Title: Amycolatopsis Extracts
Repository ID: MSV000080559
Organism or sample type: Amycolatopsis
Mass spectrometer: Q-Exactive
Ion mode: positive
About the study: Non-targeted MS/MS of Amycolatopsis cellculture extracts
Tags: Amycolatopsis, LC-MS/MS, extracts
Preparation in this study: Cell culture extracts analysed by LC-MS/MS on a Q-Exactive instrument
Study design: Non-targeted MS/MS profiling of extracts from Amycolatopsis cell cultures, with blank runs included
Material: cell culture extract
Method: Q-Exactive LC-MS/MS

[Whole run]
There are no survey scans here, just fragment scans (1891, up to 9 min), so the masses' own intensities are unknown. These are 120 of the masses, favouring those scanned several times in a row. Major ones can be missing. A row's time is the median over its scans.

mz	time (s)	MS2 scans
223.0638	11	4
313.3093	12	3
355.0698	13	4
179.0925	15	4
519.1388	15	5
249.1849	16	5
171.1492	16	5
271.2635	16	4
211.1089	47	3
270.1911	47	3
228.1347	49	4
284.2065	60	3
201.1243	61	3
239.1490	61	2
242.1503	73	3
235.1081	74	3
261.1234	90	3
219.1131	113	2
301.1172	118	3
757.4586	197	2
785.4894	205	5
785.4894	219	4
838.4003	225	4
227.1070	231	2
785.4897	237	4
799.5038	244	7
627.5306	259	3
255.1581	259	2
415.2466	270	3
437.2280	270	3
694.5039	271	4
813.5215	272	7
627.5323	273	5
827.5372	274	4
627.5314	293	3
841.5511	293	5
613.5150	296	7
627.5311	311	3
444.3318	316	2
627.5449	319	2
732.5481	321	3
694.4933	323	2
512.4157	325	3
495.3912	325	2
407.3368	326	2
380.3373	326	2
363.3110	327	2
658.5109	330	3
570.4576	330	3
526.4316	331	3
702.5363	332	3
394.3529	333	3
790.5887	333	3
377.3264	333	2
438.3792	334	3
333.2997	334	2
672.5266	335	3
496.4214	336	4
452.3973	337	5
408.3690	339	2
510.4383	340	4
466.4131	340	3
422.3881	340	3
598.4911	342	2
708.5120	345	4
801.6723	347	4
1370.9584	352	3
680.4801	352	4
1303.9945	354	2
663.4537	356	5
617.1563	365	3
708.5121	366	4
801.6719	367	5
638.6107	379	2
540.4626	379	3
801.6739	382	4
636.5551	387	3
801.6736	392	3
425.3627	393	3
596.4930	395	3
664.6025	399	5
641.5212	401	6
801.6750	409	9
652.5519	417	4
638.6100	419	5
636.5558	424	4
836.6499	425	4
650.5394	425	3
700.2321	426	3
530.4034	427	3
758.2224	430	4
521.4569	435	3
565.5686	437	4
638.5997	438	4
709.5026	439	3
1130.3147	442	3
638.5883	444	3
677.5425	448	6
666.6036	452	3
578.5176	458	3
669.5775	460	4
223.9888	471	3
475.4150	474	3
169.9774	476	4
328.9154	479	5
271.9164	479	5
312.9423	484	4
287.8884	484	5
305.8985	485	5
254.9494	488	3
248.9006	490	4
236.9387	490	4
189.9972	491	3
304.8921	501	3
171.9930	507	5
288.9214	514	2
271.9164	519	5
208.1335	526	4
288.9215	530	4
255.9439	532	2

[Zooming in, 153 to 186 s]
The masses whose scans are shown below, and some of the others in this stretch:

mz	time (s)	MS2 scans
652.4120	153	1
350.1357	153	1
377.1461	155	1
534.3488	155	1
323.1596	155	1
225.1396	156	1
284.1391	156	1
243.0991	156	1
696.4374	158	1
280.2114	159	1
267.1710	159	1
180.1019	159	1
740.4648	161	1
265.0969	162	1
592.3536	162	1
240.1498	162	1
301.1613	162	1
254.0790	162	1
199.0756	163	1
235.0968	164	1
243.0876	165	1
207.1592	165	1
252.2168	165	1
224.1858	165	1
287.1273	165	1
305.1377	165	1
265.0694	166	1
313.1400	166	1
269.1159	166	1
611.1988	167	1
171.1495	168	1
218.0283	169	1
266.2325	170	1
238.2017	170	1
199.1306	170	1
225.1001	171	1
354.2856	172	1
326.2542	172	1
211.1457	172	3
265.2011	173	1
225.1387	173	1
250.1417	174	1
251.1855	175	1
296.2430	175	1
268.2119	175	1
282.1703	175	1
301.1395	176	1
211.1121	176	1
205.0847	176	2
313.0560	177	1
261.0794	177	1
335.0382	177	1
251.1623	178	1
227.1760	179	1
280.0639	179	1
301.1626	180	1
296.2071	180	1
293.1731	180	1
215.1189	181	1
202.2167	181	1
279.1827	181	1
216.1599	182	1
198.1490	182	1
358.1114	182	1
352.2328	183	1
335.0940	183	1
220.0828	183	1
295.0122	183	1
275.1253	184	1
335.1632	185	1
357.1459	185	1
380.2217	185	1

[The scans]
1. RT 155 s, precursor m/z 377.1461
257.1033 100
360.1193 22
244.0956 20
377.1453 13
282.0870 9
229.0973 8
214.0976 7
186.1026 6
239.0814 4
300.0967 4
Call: Precursor loses NH3 to 360.1193. Likely Riboflavin, Cc1cc2nc3c(=O)[nH]c(=O)nc-3n(CC(O)C(O)C(O)CO)c2cc1C (C17H20N4O6, [M+H]+).
Possible structures for C17H20N4O6 [M+H]+ (probability):
- Riboflavin, Cc1cc2nc3c(=O)[nH]c(=O)nc-3n(CC(O)C(O)C(O)CO)c2cc1C (0.81)
- not listed (0.19)

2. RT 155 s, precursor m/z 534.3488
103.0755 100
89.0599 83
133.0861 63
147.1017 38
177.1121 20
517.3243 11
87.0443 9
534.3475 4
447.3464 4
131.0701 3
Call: Precursor loses NH3 to 517.3243. Likely COCCOCCOCCOCCOCCOCCOCCOCCOCCOCCOCCO (C23H48O12, [M+NH4]+). Likely class: Organooxygen compounds.
Possible structures for C23H48O12 [M+NH4]+ (probability):
- COCCOCCOCCOCCOCCOCCOCCOCCOCCOCCOCCO (0.77)
- not listed (0.23)

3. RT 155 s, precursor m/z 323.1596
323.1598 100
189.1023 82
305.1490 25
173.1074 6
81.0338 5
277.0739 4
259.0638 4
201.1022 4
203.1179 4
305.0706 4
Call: Likely formula C16H22N2O5 ([M+H]+, ion C16H23N2O5+).
Possible structures for C16H22N2O5 [M+H]+ (probability):
- Cc1cc2nc(C)c(=O)n(CC(O)C(O)C(O)CO)c2cc1C (in silico) (0.22)
- CC1CCn2c(=O)n(CC(O)C(O)C(O)CO)c3cccc1c32 (0.04)
- not listed (0.74)

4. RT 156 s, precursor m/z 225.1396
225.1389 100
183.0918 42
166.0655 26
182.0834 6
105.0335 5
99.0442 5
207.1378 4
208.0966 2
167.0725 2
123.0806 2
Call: Likely formula C15H16N2 ([M+H]+, ion C15H17N2+).

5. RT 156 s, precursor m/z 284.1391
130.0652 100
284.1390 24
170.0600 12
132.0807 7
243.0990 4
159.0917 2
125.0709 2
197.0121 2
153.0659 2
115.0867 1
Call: cyclo(L-Trp-L-Pro), C16H17N3O2, [M+H]+, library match (level 2). SMILES O=C1NC(Cc2c[nH]c3ccccc23)C(=O)N2CCCC12

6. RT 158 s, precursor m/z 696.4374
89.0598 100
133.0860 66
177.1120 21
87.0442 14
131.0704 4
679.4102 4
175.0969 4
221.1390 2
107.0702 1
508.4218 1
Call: Likely HO-PEG15-OH, OCCOCCOCCOCCOCCOCCOCCOCCOCCOCCOCCOCCOCCOCCOCCO (C30H62O16, [M+NH4]+).
Possible structures for C30H62O16 [M+NH4]+ (probability):
- HO-PEG15-OH, OCCOCCOCCOCCOCCOCCOCCOCCOCCOCCOCCOCCOCCOCCOCCO (0.89)
- not listed (0.11)

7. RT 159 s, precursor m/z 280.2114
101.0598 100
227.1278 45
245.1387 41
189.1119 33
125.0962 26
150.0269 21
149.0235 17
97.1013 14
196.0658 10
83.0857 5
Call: Ion formula probably C13H30NO5+.

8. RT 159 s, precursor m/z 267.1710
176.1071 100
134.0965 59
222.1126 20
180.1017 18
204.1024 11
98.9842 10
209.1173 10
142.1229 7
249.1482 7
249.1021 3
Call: Precursor loses C2H7N to 222.1126, C3H9NO2 to 176.1071. Ion formula probably C14H23N2O3+.

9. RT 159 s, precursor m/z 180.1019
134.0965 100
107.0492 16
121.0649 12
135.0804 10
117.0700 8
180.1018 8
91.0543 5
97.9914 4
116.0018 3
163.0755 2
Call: Ion formula C10H14NO2+; adduct and structure open. Likely class: Carboxylic acids and derivatives.

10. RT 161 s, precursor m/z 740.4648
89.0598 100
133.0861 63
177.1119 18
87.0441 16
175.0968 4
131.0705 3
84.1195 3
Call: Likely HO-PEG16-OH, OCCOCCOCCOCCOCCOCCOCCOCCOCCOCCOCCOCCOCCOCCOCCOCCO (C32H66O17, [M+NH4]+).
Possible structures for C32H66O17 [M+NH4]+ (probability):
- HO-PEG16-OH, OCCOCCOCCOCCOCCOCCOCCOCCOCCOCCOCCOCCOCCOCCOCCOCCO (0.84)
- not listed (0.16)

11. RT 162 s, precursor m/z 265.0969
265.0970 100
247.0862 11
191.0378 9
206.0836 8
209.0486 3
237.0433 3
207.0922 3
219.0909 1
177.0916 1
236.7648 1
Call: Precursor loses H2O to 247.0862, CH2O2 to 219.0909. Likely formula C16H12N2O2 ([M+H]+, ion C16H13N2O2+).
Possible structures for C16H12N2O2 [M+H]+ (probability):
- Perlolyrine, OCc1ccc(-c2nccc3c2[nH]c2ccccc23)o1 (0.36)
- OCc1ccc(-c2nccc3[nH]c4ccccc4c23)o1 (0.06)
- [2-(9H-pyrido[3,4-b]indol-1-yl)furan-3-yl]methanol, OCc1ccoc1-c1nccc2c1[nH]c1ccccc12 (0.03)
- not listed (0.55)

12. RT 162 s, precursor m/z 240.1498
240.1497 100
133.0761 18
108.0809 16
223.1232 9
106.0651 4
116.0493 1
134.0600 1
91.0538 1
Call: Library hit: Ditolylguanidine; C15H17N3; [M+H]+; Cc1ccccc1N=C(N)Nc1ccccc1C. Stereochemistry is not determined.

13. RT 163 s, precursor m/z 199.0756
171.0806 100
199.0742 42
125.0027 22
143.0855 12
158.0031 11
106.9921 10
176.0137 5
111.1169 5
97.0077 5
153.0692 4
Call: Ion formula C13H11O2+; adduct and structure open.

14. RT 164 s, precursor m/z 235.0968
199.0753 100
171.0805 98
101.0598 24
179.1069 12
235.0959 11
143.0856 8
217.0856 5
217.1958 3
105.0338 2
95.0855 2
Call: Ion formula C13H15O4+; adduct and structure open.

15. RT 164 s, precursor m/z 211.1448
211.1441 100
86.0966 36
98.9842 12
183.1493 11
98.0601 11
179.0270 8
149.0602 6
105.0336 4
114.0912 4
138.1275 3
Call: Ion formula C11H19N2O2+; adduct and structure open. Likely class: Carboxylic acids and derivatives.
Possible structures for C11H18N2O2 [M+H]+ (probability):
- Cyclo(proline-leucine), CC(C)CC1NC(=O)C2CCCN2C1=O (0.13)
- not listed (0.87)

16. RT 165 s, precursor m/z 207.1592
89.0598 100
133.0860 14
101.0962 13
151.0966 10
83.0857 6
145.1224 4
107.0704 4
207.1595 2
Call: Ion formula C10H23O4+; adduct and structure open.

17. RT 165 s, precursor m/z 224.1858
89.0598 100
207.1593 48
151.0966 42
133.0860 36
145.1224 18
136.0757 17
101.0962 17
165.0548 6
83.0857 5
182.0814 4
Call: Triethylene glycol monobutyl ether, CCCCOCCOCCOCCO; C10H22O4, [M+NH4]+. No standard was run.
Possible structures for C10H22O4 [M+NH4]+ (probability):
- Triethylene glycol monobutyl ether, CCCCOCCOCCOCCO (0.95)
- not listed (0.05)

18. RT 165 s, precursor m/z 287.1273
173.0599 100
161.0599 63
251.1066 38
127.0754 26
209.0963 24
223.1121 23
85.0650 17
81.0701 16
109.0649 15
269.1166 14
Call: Ion formula C17H19O4+; adduct and structure open.

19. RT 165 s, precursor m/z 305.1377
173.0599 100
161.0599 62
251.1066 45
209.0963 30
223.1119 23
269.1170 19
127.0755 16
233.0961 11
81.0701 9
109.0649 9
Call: Ion formula probably C17H21O5+.

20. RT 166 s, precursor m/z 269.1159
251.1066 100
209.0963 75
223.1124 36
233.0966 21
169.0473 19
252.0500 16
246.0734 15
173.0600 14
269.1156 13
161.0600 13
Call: Ion formula probably C17H17O3+. This ion alone may not settle the call.

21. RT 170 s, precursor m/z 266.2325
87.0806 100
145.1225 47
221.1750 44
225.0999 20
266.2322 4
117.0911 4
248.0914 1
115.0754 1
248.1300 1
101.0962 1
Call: Precursor loses C2H7N to 221.1750. Formula: undetermined. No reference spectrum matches.

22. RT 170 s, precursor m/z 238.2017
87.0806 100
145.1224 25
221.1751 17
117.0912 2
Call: Ion formula C11H28NO4+; adduct and structure open.

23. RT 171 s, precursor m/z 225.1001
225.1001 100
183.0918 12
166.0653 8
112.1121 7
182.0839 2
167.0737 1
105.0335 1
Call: Small ions: 112.1121 C7H14N+. Candidate ion formulas, none certain: C12H14N2NaO+ 0.11. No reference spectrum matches.

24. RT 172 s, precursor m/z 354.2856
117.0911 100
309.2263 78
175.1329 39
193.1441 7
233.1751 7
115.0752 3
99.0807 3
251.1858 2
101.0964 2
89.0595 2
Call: Likely formula C17H36O6 ([M+NH4]+, ion C17H40NO6+).
Possible structures for C17H36O6 [M+NH4]+ (probability):
- CCOCC(C)OCC(C)OCC(C)OCC(C)OCC(C)O (0.43)
- CCOC(C)COC(C)COC(C)COC(C)COC(C)CO (0.11)
- CCOCCCOCCCOCCCOCCCOCCCO (in silico) (0.03)
- not listed (0.43)

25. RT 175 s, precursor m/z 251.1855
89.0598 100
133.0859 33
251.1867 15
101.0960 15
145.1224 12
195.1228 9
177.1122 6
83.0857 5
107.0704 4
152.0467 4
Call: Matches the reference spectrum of Tetraethyleneglycol monobutyl ether. Formula C12H26O5, ion [M+H]+, structure CCCCOCCOCCOCCOCCO.

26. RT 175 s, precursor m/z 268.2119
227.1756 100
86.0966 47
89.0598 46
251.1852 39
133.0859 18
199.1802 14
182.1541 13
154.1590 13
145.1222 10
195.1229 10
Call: Appears at about the same time as scan 25, and together they fit one molecule, C12H26O5, as [M+H]+ there and [M+NH4]+ here. That would make the ion C12H30NO5+.

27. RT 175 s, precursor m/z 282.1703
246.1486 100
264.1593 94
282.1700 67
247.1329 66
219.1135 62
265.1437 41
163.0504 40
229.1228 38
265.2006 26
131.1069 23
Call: C15H23NO4, [M+H]+: Cycloheximide or an isomer (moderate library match). C1(=O)CC(CC(O)C2CC(C)CC(C)C2=O)CC(=O)N1

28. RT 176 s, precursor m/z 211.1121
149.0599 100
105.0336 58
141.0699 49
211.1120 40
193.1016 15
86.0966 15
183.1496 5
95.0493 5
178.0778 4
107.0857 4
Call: Precursor loses H2O to 193.1016. Small ions: 141.0699 C11H9+, 86.0966 C5H12N+. Formula: undetermined. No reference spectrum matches.

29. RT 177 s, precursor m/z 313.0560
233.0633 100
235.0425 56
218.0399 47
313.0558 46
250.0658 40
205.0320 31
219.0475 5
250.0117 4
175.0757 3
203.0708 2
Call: Tentatively COC(=O)c1cc2ccc(C(C)(C)S(C)(=O)=O)cc2s1 or a related isomer (C14H16O4S2, [M+H]+).

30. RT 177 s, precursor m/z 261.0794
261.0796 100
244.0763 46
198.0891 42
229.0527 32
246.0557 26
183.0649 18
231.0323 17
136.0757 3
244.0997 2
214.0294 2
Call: Likely formula C11H16O5S ([M+H]+, ion C11H17O5S+).
Possible structures for C11H16O5S [M+H]+ (probability):
- COc1cc([S+](C)[O-])c(OC)c(OC)c1OC (in silico) (0.12)
- not listed (0.88)

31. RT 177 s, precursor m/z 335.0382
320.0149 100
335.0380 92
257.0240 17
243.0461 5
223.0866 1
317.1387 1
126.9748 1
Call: Comes out with scan 29, and together they fit one molecule, C14H16O4S2, as [M+H]+ there and [M+Na]+ here. That would make the ion C14H16NaO4S2+.

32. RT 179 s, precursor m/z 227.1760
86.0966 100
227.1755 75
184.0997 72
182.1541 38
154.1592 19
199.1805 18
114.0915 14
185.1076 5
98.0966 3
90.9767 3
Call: Likely formula C12H22N2O2 ([M+H]+, ion C12H23N2O2+). Likely class: Carboxylic acids and derivatives.
Possible structures (probability):
- Cyclo(L-leucyl-leucyl), CC(C)CC1NC(=O)C(CC(C)C)NC1=O as [M+H]+ (0.45)
- Cyclo-(Leu-Ile), CCC(C)C1N=C(O)C(CC(C)C)N=C1O as [M+H]+ (0.08)
- cyclo(L-isoleucyl-isoleucyl), CCC(C)C1NC(=O)C(C(C)CC)NC1=O as [M+H]+ (0.05)
- Leucylleucine, CC(C)CC(N)C(=O)NC(CC(C)C)C(=O)O as [M+H-H2O]+ (0.04)
- not listed (0.38)

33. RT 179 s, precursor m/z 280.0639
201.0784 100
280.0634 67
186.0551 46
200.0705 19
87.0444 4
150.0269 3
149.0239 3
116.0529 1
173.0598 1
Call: Likely formula C13H13NO4S ([M+H]+, ion C13H14NO4S+).

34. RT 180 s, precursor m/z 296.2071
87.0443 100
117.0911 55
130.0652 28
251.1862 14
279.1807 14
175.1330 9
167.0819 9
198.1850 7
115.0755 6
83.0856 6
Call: Ion formula C13H30NO6+; adduct and structure open.

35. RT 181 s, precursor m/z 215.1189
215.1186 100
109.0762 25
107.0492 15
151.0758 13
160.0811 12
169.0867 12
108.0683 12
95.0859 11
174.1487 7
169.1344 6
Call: Ion formula C13H15N2O+; adduct and structure open. This scan alone may not settle the call.

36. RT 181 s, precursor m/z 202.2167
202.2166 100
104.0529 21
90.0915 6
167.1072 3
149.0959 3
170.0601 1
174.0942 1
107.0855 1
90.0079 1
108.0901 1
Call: Likely formula C12H27NO ([M+H]+, ion C12H28NO+).

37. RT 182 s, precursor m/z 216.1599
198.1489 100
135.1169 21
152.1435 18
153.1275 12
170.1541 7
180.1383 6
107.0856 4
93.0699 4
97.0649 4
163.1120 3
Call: Likely formula C11H21NO3 ([M+H]+, ion C11H22NO3+).
Possible structures for C11H21NO3 [M+H]+ (probability):
- 11-amino-11-oxoundecanoic acid, NC(=O)CCCCCCCCCC(=O)O (in silico) (0.19)
- 11-amino-2-oxoundecanoic acid, NCCCCCCCCCC(=O)C(=O)O (0.03)
- not listed (0.78)

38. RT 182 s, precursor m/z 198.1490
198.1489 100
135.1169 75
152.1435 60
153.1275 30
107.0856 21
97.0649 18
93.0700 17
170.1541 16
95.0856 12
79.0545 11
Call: Elutes with scan 37, and the two masses fit one molecule, C11H21NO3, as [M+H]+ there and [M+H-H2O]+ here. So this ion is probably C11H20NO2+.

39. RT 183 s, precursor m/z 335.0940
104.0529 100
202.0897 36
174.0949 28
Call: Ion formula probably C11H20NaO10+. This scan alone may not settle the call. Much of the strong signal is not assigned to this ion.

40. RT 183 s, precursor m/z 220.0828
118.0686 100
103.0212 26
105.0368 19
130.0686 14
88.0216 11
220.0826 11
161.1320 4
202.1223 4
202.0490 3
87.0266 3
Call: Candidate ion formulas, none certain: C9H18NOS2+ 0.81. Top candidate: [M+H]+ of C9H17NOS2. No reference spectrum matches.

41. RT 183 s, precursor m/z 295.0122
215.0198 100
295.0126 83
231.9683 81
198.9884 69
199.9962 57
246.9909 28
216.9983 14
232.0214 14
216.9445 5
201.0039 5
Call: Candidate ion formulas, none certain: C9H11O9S+ 0.87. Top candidate: [M+H]+ of C9H10O9S. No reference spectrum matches.

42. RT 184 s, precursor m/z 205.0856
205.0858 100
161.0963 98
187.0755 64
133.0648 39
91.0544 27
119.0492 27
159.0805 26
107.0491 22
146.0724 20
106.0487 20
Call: Ion formula C12H13O3+; adduct and structure open.

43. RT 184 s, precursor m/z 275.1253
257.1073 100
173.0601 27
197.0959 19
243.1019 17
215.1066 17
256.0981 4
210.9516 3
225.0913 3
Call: Ion formula probably C14H20NaO4+. Much of the strong signal is not assigned to this ion.

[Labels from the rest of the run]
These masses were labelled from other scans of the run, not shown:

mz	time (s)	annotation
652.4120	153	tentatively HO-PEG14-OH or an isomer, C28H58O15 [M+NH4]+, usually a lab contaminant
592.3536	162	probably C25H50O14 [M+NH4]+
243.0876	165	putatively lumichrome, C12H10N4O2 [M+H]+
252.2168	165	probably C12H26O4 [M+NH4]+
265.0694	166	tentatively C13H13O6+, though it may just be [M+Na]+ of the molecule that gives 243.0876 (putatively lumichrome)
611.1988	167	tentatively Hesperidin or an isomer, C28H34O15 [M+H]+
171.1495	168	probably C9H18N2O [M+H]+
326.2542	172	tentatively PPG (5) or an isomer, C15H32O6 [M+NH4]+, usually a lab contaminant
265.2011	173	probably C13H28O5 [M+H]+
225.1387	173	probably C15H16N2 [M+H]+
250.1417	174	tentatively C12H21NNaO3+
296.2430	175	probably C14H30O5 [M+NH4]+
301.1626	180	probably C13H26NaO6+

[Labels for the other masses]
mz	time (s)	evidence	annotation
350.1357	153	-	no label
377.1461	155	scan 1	likely Riboflavin, C17H20N4O6 [M+H]+
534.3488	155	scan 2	likely COCCOCCOCCOCCOCCOCCOCCOCCOCCOCCOCCO, C23H48O12 [M+NH4]+, usually a lab contaminant
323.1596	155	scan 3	probably C16H22N2O5 [M+H]+
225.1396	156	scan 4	probably C15H16N2 [M+H]+
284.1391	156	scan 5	putatively cyclo(L-Trp-L-Pro), C16H17N3O2 [M+H]+
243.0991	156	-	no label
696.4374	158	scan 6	likely HO-PEG15-OH, C30H62O16 [M+NH4]+, usually a lab contaminant
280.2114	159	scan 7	tentatively C13H30NO5+
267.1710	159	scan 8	tentatively C14H23N2O3+
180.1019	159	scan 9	C10H14NO2+
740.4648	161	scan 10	likely HO-PEG16-OH, C32H66O17 [M+NH4]+, usually a lab contaminant
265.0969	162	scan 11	probably C16H12N2O2 [M+H]+
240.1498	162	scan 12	putatively Ditolylguanidine, C15H17N3 [M+H]+, usually a lab contaminant
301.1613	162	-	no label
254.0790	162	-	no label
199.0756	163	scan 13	C13H11O2+
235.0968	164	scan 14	C13H15O4+
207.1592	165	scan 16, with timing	probably [M+H]+ of the molecule that gives 224.1858 (Triethylene glycol monobutyl ether), usually a lab contaminant
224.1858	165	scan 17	Triethylene glycol monobutyl ether, C10H22O4 [M+NH4]+, usually a lab contaminant
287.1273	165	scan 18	C17H19O4+
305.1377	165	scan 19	tentatively C17H21O5+
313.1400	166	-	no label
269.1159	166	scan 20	tentatively C17H17O3+
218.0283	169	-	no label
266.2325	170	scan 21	no label
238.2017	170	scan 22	C11H28NO4+
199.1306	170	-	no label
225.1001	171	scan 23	no label
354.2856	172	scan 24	probably C17H36O6 [M+NH4]+
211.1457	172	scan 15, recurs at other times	C11H19N2O2+ (perhaps background, or a peak's tail)
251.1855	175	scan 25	putatively Tetraethyleneglycol monobutyl ether, C12H26O5 [M+H]+, usually a lab contaminant
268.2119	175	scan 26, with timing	probably [M+NH4]+ of the molecule that gives 251.1855 (putatively Tetraethyleneglycol monobutyl ether), usually a lab contaminant
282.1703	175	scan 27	tentatively Cycloheximide or an isomer, C15H23NO4 [M+H]+
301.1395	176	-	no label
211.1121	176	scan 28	no label
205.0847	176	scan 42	C12H13O3+
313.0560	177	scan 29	tentatively COC(=O)c1cc2ccc(C(C)(C)S(C)(=O)=O)cc2s1 or an isomer, C14H16O4S2 [M+H]+
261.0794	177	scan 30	probably C11H16O5S [M+H]+
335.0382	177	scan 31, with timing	probably [M+Na]+ of the molecule that gives 313.0560 (tentatively COC(=O)c1cc2ccc(C(C)(C)S(C)(=O)=O)cc2s1 or an isomer)
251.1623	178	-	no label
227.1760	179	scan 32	probably C12H22N2O2 [M+H]+
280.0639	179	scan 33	probably C13H13NO4S [M+H]+
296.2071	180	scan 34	C13H30NO6+
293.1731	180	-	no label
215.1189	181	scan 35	probably C13H15N2O+
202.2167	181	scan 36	probably C12H27NO [M+H]+
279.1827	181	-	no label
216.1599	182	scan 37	probably C11H21NO3 [M+H]+
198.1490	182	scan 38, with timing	probably [M+H-H2O]+ of the molecule that gives 216.1599 (C11H21NO3)
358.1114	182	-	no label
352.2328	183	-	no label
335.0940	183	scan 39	tentatively C11H20NaO10+ (the spectrum may be mixed)
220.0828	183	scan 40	no label
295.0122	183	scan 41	no label
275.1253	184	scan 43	tentatively C14H20NaO4+ (the spectrum may be mixed)
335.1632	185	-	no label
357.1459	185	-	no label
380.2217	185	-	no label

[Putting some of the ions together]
- At 165 s, 2 masses probably come from one molecule, Triethylene glycol monobutyl ether (C10H22O4), usually a lab contaminant: 224.1858 [M+NH4]+ and 207.1592 [M+H]+.
- At 175 s, 2 masses probably come from one molecule, putatively Tetraethyleneglycol monobutyl ether (C12H26O5), usually a lab contaminant: 251.1855 [M+H]+ and 268.2119 [M+NH4]+.
- At 177 s, 2 masses probably come from one molecule, tentatively COC(=O)c1cc2ccc(C(C)(C)S(C)(=O)=O)cc2s1 or an isomer (C14H16O4S2): 313.0560 [M+H]+ and 335.0382 [M+Na]+.
- At 182 s, 2 masses probably come from one molecule, C11H21NO3: 216.1599 [M+H]+ and 198.1490 [M+H-H2O]+.